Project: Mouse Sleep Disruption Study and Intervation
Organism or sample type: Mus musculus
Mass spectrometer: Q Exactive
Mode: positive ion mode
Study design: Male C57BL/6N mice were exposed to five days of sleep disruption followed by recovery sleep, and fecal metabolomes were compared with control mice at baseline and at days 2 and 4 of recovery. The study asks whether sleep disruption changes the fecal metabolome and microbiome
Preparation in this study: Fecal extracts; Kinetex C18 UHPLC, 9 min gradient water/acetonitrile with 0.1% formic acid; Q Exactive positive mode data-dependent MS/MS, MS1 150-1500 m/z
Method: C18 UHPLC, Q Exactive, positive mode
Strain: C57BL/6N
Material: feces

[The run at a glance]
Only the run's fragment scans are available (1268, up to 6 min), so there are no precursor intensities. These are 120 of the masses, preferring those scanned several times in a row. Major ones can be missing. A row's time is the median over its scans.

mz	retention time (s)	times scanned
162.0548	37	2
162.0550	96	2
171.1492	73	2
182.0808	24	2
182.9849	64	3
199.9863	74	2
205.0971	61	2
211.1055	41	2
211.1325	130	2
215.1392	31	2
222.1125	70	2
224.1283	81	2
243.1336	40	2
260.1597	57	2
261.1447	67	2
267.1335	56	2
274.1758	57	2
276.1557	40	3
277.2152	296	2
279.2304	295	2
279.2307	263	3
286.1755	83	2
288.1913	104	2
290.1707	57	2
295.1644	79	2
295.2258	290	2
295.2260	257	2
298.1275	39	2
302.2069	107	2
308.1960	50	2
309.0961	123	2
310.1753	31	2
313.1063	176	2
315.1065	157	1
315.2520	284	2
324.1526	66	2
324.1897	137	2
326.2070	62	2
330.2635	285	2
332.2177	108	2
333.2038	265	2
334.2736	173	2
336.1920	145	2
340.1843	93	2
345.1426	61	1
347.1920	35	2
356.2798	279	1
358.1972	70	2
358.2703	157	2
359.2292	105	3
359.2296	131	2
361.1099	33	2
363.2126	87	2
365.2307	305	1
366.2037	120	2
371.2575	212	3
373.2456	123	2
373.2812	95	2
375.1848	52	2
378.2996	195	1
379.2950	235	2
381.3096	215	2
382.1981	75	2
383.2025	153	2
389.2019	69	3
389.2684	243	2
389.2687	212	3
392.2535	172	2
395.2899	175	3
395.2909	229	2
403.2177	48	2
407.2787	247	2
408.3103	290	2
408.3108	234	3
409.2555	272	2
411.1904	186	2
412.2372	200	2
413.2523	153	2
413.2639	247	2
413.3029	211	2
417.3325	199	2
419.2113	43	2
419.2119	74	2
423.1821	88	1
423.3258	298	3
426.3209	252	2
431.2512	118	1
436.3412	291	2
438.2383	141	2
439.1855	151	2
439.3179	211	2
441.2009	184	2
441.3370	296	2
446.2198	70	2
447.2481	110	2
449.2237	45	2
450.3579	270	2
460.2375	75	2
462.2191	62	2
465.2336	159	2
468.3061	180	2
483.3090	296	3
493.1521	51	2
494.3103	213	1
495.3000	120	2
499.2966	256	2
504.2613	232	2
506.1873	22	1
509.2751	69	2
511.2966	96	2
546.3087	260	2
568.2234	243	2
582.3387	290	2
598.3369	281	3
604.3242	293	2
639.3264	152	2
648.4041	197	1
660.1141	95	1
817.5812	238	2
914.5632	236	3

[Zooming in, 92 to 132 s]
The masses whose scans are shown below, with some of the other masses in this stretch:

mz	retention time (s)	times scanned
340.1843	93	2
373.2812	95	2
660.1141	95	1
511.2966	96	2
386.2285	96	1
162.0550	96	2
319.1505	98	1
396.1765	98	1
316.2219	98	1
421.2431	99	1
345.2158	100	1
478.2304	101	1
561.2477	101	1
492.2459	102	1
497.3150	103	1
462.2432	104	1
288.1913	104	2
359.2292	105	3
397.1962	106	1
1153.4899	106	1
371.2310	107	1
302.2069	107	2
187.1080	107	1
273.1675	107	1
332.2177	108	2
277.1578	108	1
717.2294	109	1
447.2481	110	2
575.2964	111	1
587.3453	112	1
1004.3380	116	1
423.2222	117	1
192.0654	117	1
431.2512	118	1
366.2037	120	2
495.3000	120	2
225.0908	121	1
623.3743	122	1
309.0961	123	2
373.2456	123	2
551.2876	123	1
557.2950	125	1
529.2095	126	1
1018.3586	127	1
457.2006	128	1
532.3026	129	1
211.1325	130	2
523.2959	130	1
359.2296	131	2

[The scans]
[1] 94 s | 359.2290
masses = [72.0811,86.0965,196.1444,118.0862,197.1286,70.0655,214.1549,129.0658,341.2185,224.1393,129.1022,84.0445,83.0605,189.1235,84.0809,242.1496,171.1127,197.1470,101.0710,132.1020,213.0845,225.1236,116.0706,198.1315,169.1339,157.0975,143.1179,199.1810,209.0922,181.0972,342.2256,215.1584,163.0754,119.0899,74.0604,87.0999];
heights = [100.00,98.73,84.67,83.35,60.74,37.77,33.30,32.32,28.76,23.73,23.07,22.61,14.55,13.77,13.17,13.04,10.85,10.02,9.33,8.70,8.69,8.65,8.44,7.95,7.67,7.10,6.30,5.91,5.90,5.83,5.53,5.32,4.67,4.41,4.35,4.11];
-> Likely formula C16H30N4O5 ([M+H]+, ion C16H31N4O5+). Confidence 0.99.
Ranked candidates for C16H30N4O5 [M+H]+:
- 0.12 Gln-Leu-Val, CC(C)CC(NC(=O)C(N)CCC(N)=O)C(=O)NC(C(=O)O)C(C)C
- 0.08 Gln-Ile-Val, CCC(C)C(NC(=O)C(N)CCC(N)=O)C(=O)NC(C(=O)O)C(C)C
- 0.80 something else
Peaks:
- 341.2185: C16H29N4O4+ loss of H2O
- 242.1496: C11H20N3O3+
- 225.1236: C11H17N2O3+
- 224.1393: C11H18N3O2+
- 214.1549: C10H20N3O2+
- 199.1810: C11H23N2O+
- 197.1286: C10H17N2O2+
- 196.1444: C10H18N3O+
- 189.1235: C8H17N2O3+
- 181.0972: C9H13N2O2+
- 171.1127: C8H15N2O2+
- 169.1339: C9H17N2O+
- 163.0754: C10H11O2+
- 157.0975: C7H13N2O2+
- 143.1179: C7H15N2O+
- 132.1020: C6H14NO2+
- 129.1022: C6H13N2O+
- 129.0658: C5H9N2O2+
- 118.0862: C5H12NO2+
- 116.0706: C5H10NO2+
- 101.0710: C4H9N2O+
- 86.0965: C5H12N+
- 84.0809: C5H10N+
- 84.0445: C4H6NO+
- 83.0605: C4H7N2+
- 74.0604: C3H8NO+
- 72.0811: C4H10N+
- 70.0655: C4H8N+

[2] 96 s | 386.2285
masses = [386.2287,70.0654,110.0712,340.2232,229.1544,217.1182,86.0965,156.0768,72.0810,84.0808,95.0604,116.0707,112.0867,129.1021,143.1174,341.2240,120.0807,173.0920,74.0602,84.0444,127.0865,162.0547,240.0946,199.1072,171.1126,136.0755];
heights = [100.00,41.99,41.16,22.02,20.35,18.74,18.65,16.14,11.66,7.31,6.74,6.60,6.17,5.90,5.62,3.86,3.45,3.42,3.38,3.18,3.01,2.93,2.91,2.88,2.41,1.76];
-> Ion formula probably C18H32N3O6+. Confidence 0.74.
Peaks:
- 386.2287: C18H32N3O6+ (precursor)
- 340.2232: C17H30N3O4+ loss of CH2O2
- 229.1544: C11H21N2O3+
- 217.1182: C9H17N2O4+
- 199.1072: C9H15N2O3+
- 173.0920: C7H13N2O3+
- 171.1126: C8H15N2O2+
- 162.0547: C9H8NO2+
- 156.0768: C6H10N3O2+
- 143.1174: C7H15N2O+
- 136.0755: C8H10NO+
- 129.1021: C6H13N2O+
- 127.0865: C6H11N2O+
- 120.0807: C8H10N+
- 116.0707: C5H10NO2+
- 112.0867: C5H10N3+
- 110.0712: C5H8N3+
- 95.0604: C5H7N2+
- 86.0965: C5H12N+
- 84.0808: C5H10N+
- 84.0444: C4H6NO+
- 74.0602: C3H8NO+
- 72.0810: C4H10N+
- 70.0654: C4H8N+

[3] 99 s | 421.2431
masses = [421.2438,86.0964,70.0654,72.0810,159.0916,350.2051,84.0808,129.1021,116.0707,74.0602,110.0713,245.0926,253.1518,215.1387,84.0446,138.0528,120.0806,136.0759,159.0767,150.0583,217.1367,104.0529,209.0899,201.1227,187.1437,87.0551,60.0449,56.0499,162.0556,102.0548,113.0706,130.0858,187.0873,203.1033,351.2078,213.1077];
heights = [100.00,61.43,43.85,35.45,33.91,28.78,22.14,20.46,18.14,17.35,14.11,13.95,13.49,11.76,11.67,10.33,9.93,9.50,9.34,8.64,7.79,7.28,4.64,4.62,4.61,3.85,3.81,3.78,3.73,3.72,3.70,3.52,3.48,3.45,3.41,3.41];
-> Likely formula C19H34N4O5 ([M+Na]+, ion C19H34N4NaO5+). Confidence 0.91. Class: Polypeptides. This ion alone may not settle the call.
Peaks:
- 421.2438: C19H34N4NaO5+ (precursor)
- 350.2051: C16H29N3NaO4+ loss of C3H5NO
- 215.1387: C10H19N2O3+
- 209.0899: C8H14N2NaO3+
- 201.1227: C9H17N2O3+
- 187.1437: C9H19N2O2+
- 187.0873: C11H11N2O+
- 162.0556: C9H8NO2+
- 159.0916: C10H11N2+
- 159.0767: C6H11N2O3+
- 138.0528: C5H9NNaO2+
- 136.0759: C8H10NO+
- 130.0858: C6H12NO2+
- 129.1021: C6H13N2O+
- 120.0806: C8H10N+
- 116.0707: C5H10NO2+
- 113.0706: C5H9N2O+
- 110.0713: C5H8N3+
- 102.0548: C4H8NO2+
- 87.0551: C3H7N2O+
- 86.0964: C5H12N+
- 84.0808: C5H10N+
- 84.0446: C4H6NO+
- 74.0602: C3H8NO+
- 72.0810: C4H10N+
- 70.0654: C4H8N+
- 60.0449: C2H6NO+
- 56.0499: C3H6N+

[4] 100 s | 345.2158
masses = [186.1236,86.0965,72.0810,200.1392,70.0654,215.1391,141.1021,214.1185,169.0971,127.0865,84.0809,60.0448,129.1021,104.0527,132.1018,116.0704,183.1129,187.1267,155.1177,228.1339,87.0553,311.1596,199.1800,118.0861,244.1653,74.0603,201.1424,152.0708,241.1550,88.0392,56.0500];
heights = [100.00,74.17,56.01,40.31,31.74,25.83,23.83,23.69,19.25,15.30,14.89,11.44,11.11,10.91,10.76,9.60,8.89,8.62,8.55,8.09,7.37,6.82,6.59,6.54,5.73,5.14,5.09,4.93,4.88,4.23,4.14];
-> By mass alone: 118.0861 C5H12NO2+, 116.0704 C5H10NO2+, 87.0553 C3H7N2O+, 86.0965 C5H12N+, 84.0809 C5H10N+, 74.0603 C3H8NO+, 72.0810 C4H10N+, 70.0654 C4H8N+, 60.0448 C2H6NO+. Possible markers: 86.0965 (leucine or isoleucine immonium), 70.0654 (proline immonium).

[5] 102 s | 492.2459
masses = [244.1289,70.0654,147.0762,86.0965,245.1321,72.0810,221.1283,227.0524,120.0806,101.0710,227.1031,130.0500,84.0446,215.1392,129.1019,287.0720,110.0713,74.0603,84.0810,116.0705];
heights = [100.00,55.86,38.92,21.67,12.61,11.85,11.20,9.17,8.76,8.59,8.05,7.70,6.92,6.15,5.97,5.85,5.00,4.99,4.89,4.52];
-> Likely formula C23H33N5O7 ([M+H]+, ion C23H34N5O7+). Confidence 0.97.
Ranked candidates for C23H33N5O7 [M+H]+:
- 0.15 CC(O)C(N)C(=O)NC(Cc1ccccc1)C(=O)N1CCCC1C(=O)NC(CCC(N)=O)C(=O)O (in silico)
- 0.85 something else
Peaks:
- 244.1289: C10H18N3O4+
- 227.1031: C10H15N2O4+
- 221.1283: C12H17N2O2+
- 215.1392: C10H19N2O3+
- 147.0762: C5H11N2O3+
- 130.0500: C5H8NO3+
- 129.1019: C6H13N2O+
- 120.0806: C8H10N+
- 116.0705: C5H10NO2+
- 110.0713: C5H8N3+
- 101.0710: C4H9N2O+
- 86.0965: C5H12N+
- 84.0810: C5H10N+
- 84.0446: C4H6NO+
- 74.0603: C3H8NO+
- 72.0810: C4H10N+
- 70.0654: C4H8N+

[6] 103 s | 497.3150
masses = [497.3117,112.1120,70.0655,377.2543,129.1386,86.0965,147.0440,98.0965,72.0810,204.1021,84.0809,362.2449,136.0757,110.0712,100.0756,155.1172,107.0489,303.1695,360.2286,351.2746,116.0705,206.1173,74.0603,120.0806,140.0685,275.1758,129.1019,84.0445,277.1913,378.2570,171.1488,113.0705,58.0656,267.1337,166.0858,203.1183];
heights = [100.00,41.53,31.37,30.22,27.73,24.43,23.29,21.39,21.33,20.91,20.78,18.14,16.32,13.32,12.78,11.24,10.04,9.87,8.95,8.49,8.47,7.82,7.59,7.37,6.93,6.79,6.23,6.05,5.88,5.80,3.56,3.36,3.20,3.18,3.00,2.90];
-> Likely formula C28H40N4O4 ([M+H]+, ion C28H41N4O4+). Confidence 0.90.
Ranked candidates for C28H40N4O4 [M+H]+:
- 0.20 O=C1CC(c2ccc(O)cc2)NCCCNCCCCN(C(=O)CCc2ccc(O)cc2)CCCN1 (in silico)
- 0.80 something else
Peaks:
- 497.3117: C28H41N4O4+ (precursor)
- 377.2543: C20H33N4O3+
- 360.2286: C20H30N3O3+
- 351.2746: C19H35N4O2+
- 303.1695: C17H23N2O3+
- 277.1913: C16H25N2O2+
- 275.1758: C16H23N2O2+
- 267.1337: C13H19N2O4+
- 206.1173: C12H16NO2+
- 204.1021: C12H14NO2+
- 203.1183: C12H15N2O+
- 171.1488: C9H19N2O+
- 166.0858: C9H12NO2+
- 155.1172: C8H15N2O+
- 147.0440: C9H7O2+
- 140.0685: C5H8N4O+•
- 136.0757: C8H10NO+
- 129.1386: C7H17N2+
- 129.1019: C6H13N2O+
- 120.0806: C8H10N+
- 116.0705: C5H10NO2+
- 113.0705: C5H9N2O+
- 112.1120: C7H14N+
- 110.0712: C5H8N3+
- 107.0489: C7H7O+
- 100.0756: C5H10NO+
- 98.0965: C6H12N+
- 86.0965: C5H12N+
- 84.0809: C5H10N+
- 84.0445: C4H6NO+
- 74.0603: C3H8NO+
- 72.0810: C4H10N+
- 70.0655: C4H8N+
- 58.0656: C3H8N+

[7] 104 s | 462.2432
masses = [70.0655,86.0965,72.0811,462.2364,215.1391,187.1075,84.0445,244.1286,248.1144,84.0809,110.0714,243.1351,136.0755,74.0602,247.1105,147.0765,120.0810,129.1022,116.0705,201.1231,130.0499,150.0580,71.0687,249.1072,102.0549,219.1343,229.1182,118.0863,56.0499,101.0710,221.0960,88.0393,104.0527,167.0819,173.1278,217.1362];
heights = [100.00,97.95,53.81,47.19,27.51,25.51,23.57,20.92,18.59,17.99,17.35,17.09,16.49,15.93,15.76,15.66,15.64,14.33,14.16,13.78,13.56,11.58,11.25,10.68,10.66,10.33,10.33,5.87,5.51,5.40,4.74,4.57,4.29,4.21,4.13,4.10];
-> By mass alone: 147.0765 C5H11N2O3+, 130.0499 C5H8NO3+, 120.0810 C8H10N+, 118.0863 C5H12NO2+, 116.0705 C5H10NO2+, 102.0549 C4H8NO2+, 101.0710 C4H9N2O+, 86.0965 C5H12N+, 84.0809 C5H10N+, 84.0445 C4H6NO+, 74.0602 C3H8NO+, 72.0811 C4H10N+, 70.0655 C4H8N+, 56.0499 C3H6N+. Possible markers: 120.0810 (phenylalanine immonium), 86.0965 (leucine or isoleucine immonium), 84.0809 (lysine or pipecolate immonium). Candidate ion formulas, none certain: C20H36N3O9+, score 0.19.

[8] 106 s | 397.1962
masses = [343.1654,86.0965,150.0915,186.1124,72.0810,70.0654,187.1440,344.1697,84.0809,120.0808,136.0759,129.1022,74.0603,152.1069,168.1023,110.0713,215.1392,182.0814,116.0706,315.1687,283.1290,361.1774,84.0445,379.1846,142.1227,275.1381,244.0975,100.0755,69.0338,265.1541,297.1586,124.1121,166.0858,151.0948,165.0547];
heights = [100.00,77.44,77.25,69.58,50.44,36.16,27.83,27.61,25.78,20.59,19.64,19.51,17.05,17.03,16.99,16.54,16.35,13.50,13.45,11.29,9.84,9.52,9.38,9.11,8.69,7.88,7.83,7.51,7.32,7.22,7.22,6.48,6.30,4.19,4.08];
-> Likely formula C19H28N2O7 ([M+H]+, ion C19H29N2O7+). Confidence 0.91.
Peaks:
- 379.1846: C19H27N2O6+ loss of H2O
- 361.1774: C19H25N2O5+ loss of 2 H2O
- 343.1654: C19H23N2O4+ loss of 3 H2O
- 315.1687: C18H23N2O3+
- 297.1586: C18H21N2O2+
- 283.1290: C13H19N2O5+
- 275.1381: C15H19N2O3+
- 265.1541: C14H21N2O3+
- 215.1392: C10H19N2O3+
- 187.1440: C9H19N2O2+
- 186.1124: C9H16NO3+
- 182.0814: C9H12NO3+
- 168.1023: C9H14NO2+
- 166.0858: C9H12NO2+
- 165.0547: C9H9O3+
- 152.1069: C9H14NO+
- 150.0915: C9H12NO+
- 142.1227: C8H16NO+
- 136.0759: C8H10NO+
- 129.1022: C6H13N2O+
- 124.1121: C8H14N+
- 120.0808: C8H10N+
- 116.0706: C5H10NO2+
- 100.0755: C5H10NO+
- 86.0965: C5H12N+
- 84.0809: C5H10N+
- 84.0445: C4H6NO+
- 74.0603: C3H8NO+
- 72.0810: C4H10N+
- 70.0654: C4H8N+
- 69.0338: C4H5O+

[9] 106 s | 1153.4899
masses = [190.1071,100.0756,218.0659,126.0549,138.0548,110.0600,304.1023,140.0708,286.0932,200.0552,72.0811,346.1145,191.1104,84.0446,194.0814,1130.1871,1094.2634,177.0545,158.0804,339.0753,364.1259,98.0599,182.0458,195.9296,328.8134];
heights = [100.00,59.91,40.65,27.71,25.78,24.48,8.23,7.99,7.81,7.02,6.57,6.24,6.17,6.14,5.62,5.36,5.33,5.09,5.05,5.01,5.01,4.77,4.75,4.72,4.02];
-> By mass alone: 140.0708 C7H10NO2+, 84.0446 C4H6NO+, 72.0811 C4H10N+.

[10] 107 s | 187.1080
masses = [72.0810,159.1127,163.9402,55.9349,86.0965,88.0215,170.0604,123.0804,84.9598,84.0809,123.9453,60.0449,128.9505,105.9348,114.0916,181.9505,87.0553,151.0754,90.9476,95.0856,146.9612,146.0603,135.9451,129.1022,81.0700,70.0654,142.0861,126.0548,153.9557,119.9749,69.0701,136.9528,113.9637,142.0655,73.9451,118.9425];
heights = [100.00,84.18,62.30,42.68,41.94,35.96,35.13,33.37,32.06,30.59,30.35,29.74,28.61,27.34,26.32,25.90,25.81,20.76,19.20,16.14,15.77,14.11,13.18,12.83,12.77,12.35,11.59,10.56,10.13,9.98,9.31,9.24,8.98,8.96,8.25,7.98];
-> Ion formula probably C8H15N2O3+.

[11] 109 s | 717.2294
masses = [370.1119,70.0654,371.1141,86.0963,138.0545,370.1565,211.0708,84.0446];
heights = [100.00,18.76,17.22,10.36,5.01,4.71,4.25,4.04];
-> By mass alone: 86.0963 C5H12N+, 70.0654 C4H8N+. Possible markers: 70.0654 (proline immonium).

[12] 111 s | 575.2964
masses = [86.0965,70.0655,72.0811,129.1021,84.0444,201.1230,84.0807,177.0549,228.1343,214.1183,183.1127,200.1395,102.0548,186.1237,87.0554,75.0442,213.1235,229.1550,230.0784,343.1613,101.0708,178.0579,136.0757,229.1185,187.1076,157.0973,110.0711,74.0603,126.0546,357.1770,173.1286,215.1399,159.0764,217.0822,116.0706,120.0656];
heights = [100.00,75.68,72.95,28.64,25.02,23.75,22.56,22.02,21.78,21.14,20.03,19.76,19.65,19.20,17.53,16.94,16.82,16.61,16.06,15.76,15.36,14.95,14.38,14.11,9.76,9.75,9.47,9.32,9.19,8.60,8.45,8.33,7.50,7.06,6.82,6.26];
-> By mass alone: 159.0764 C6H11N2O3+, 157.0973 C7H13N2O2+, 136.0757 C8H10NO+, 120.0656 C4H10NO3+, 116.0706 C5H10NO2+, 110.0711 C5H8N3+, 102.0548 C4H8NO2+, 101.0708 C4H9N2O+, 87.0554 C3H7N2O+, 86.0965 C5H12N+, 84.0807 C5H10N+, 84.0444 C4H6NO+, 75.0442 C3H7O2+, 74.0603 C3H8NO+, 72.0811 C4H10N+, 70.0655 C4H8N+. Possible markers: 86.0965 (leucine or isoleucine immonium), 84.0807 (lysine or pipecolate immonium), 84.0444 (glutamate or glutamine fragment).

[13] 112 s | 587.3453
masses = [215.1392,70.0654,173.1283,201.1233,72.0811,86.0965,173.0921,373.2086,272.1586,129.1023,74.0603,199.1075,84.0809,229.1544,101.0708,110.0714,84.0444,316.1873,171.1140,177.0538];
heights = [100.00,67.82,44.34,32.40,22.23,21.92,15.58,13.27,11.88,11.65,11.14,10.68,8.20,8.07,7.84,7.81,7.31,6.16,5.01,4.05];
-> By mass alone: 173.0921 C7H13N2O3+, 129.1023 C6H13N2O+, 101.0708 C4H9N2O+, 86.0965 C5H12N+, 84.0809 C5H10N+, 84.0444 C4H6NO+, 74.0603 C3H8NO+, 72.0811 C4H10N+, 70.0654 C4H8N+. Possible markers: 86.0965 (leucine or isoleucine immonium), 70.0654 (proline immonium).

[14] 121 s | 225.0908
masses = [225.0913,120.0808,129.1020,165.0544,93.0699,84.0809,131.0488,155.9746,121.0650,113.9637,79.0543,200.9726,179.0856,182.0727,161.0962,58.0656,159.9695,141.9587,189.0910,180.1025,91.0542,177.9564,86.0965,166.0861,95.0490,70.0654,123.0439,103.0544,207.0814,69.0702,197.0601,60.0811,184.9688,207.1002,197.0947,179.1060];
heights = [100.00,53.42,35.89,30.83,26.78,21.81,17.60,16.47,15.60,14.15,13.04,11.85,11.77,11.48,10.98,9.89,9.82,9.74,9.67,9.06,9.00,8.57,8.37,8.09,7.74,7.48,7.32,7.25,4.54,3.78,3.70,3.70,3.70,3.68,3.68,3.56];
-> Mass differences fit CH2O2 to 179.0856. By mass alone: 120.0808 C8H10N+, 103.0544 C8H7+, 93.0699 C7H9+, 91.0542 C7H7+, 86.0965 C5H12N+, 84.0809 C5H10N+, 79.0543 C6H7+, 70.0654 C4H8N+, 69.0702 C5H9+, 60.0811 C3H10N+, 58.0656 C3H8N+. Possible markers: 120.0808 (phenylalanine immonium), 91.0542 (benzyl or tropylium), 86.0965 (leucine or isoleucine immonium).

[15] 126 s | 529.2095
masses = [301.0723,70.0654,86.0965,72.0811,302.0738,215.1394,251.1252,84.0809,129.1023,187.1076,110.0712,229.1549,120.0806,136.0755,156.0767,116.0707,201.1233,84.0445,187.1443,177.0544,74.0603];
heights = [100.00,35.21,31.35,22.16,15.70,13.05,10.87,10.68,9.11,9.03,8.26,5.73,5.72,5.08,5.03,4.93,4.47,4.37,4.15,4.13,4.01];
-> By mass alone: 129.1023 C6H13N2O+, 120.0806 C8H10N+, 86.0965 C5H12N+, 84.0809 C5H10N+, 72.0811 C4H10N+, 70.0654 C4H8N+. Possible markers: 86.0965 (leucine or isoleucine immonium), 70.0654 (proline immonium).

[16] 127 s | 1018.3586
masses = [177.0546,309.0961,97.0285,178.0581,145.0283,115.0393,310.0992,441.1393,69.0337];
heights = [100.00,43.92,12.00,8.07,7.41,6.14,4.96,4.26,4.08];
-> By mass alone: 115.0393 C5H7O3+, 97.0285 C5H5O2+.

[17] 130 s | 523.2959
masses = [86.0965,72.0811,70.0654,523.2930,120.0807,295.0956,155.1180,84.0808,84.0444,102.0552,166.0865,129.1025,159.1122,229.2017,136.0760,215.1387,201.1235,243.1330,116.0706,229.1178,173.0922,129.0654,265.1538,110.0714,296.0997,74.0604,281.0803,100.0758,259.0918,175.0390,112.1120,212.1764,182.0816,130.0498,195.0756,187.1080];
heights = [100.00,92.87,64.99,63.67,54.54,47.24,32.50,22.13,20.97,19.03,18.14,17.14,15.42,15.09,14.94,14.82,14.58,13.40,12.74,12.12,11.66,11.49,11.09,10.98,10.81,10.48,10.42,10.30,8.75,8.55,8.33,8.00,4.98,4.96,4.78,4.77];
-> By mass alone: 155.1180 C8H15N2O+, 136.0760 C8H10NO+, 129.1025 C6H13N2O+, 129.0654 C5H9N2O2+, 120.0807 C8H10N+, 116.0706 C5H10NO2+, 112.1120 C7H14N+, 102.0552 C4H8NO2+, 100.0758 C5H10NO+, 86.0965 C5H12N+, 84.0808 C5H10N+, 84.0444 C4H6NO+, 74.0604 C3H8NO+, 72.0811 C4H10N+, 70.0654 C4H8N+. Possible markers: 120.0807 (phenylalanine immonium), 86.0965 (leucine or isoleucine immonium), 84.0808 (lysine or pipecolate immonium). Candidate ion formulas, none certain: C22H43N4O10+, score 0.10.

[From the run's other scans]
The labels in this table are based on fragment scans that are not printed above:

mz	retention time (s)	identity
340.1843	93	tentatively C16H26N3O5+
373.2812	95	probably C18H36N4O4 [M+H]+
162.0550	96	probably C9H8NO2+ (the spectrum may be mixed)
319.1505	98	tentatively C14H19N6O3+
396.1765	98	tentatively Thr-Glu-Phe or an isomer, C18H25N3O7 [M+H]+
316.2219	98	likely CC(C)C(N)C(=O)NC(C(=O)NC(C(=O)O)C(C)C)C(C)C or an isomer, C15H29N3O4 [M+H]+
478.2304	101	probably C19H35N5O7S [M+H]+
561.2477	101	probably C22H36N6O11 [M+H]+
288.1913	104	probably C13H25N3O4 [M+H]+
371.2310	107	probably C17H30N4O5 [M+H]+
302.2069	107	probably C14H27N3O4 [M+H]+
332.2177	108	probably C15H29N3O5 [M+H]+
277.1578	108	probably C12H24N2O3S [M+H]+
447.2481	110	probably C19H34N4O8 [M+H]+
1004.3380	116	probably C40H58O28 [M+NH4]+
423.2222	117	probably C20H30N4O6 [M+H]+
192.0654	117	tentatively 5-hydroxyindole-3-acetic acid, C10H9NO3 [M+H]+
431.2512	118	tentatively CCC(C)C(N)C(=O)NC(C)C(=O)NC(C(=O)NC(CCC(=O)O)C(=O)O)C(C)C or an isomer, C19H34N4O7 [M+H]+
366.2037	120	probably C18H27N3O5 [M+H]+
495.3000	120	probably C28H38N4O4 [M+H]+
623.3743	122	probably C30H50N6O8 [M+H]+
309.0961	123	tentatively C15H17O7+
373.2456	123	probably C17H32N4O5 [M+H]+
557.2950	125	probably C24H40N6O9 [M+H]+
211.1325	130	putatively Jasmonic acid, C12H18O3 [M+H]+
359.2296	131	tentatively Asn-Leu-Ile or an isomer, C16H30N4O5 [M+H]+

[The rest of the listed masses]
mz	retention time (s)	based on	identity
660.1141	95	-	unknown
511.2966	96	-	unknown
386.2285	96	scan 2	tentatively C18H32N3O6+
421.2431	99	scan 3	probably C19H34N4O5 [M+Na]+
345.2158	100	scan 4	unknown
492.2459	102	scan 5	probably C23H33N5O7 [M+H]+
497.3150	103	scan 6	probably C28H40N4O4 [M+H]+
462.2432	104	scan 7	unknown
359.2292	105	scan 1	probably C16H30N4O5 [M+H]+
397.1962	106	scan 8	probably C19H28N2O7 [M+H]+
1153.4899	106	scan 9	unknown
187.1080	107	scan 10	tentatively C8H15N2O3+
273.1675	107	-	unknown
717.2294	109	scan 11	unknown
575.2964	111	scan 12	unknown
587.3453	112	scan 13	unknown
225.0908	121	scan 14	unknown
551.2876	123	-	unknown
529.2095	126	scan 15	unknown
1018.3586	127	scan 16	unknown
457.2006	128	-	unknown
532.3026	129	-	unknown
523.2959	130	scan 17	unknown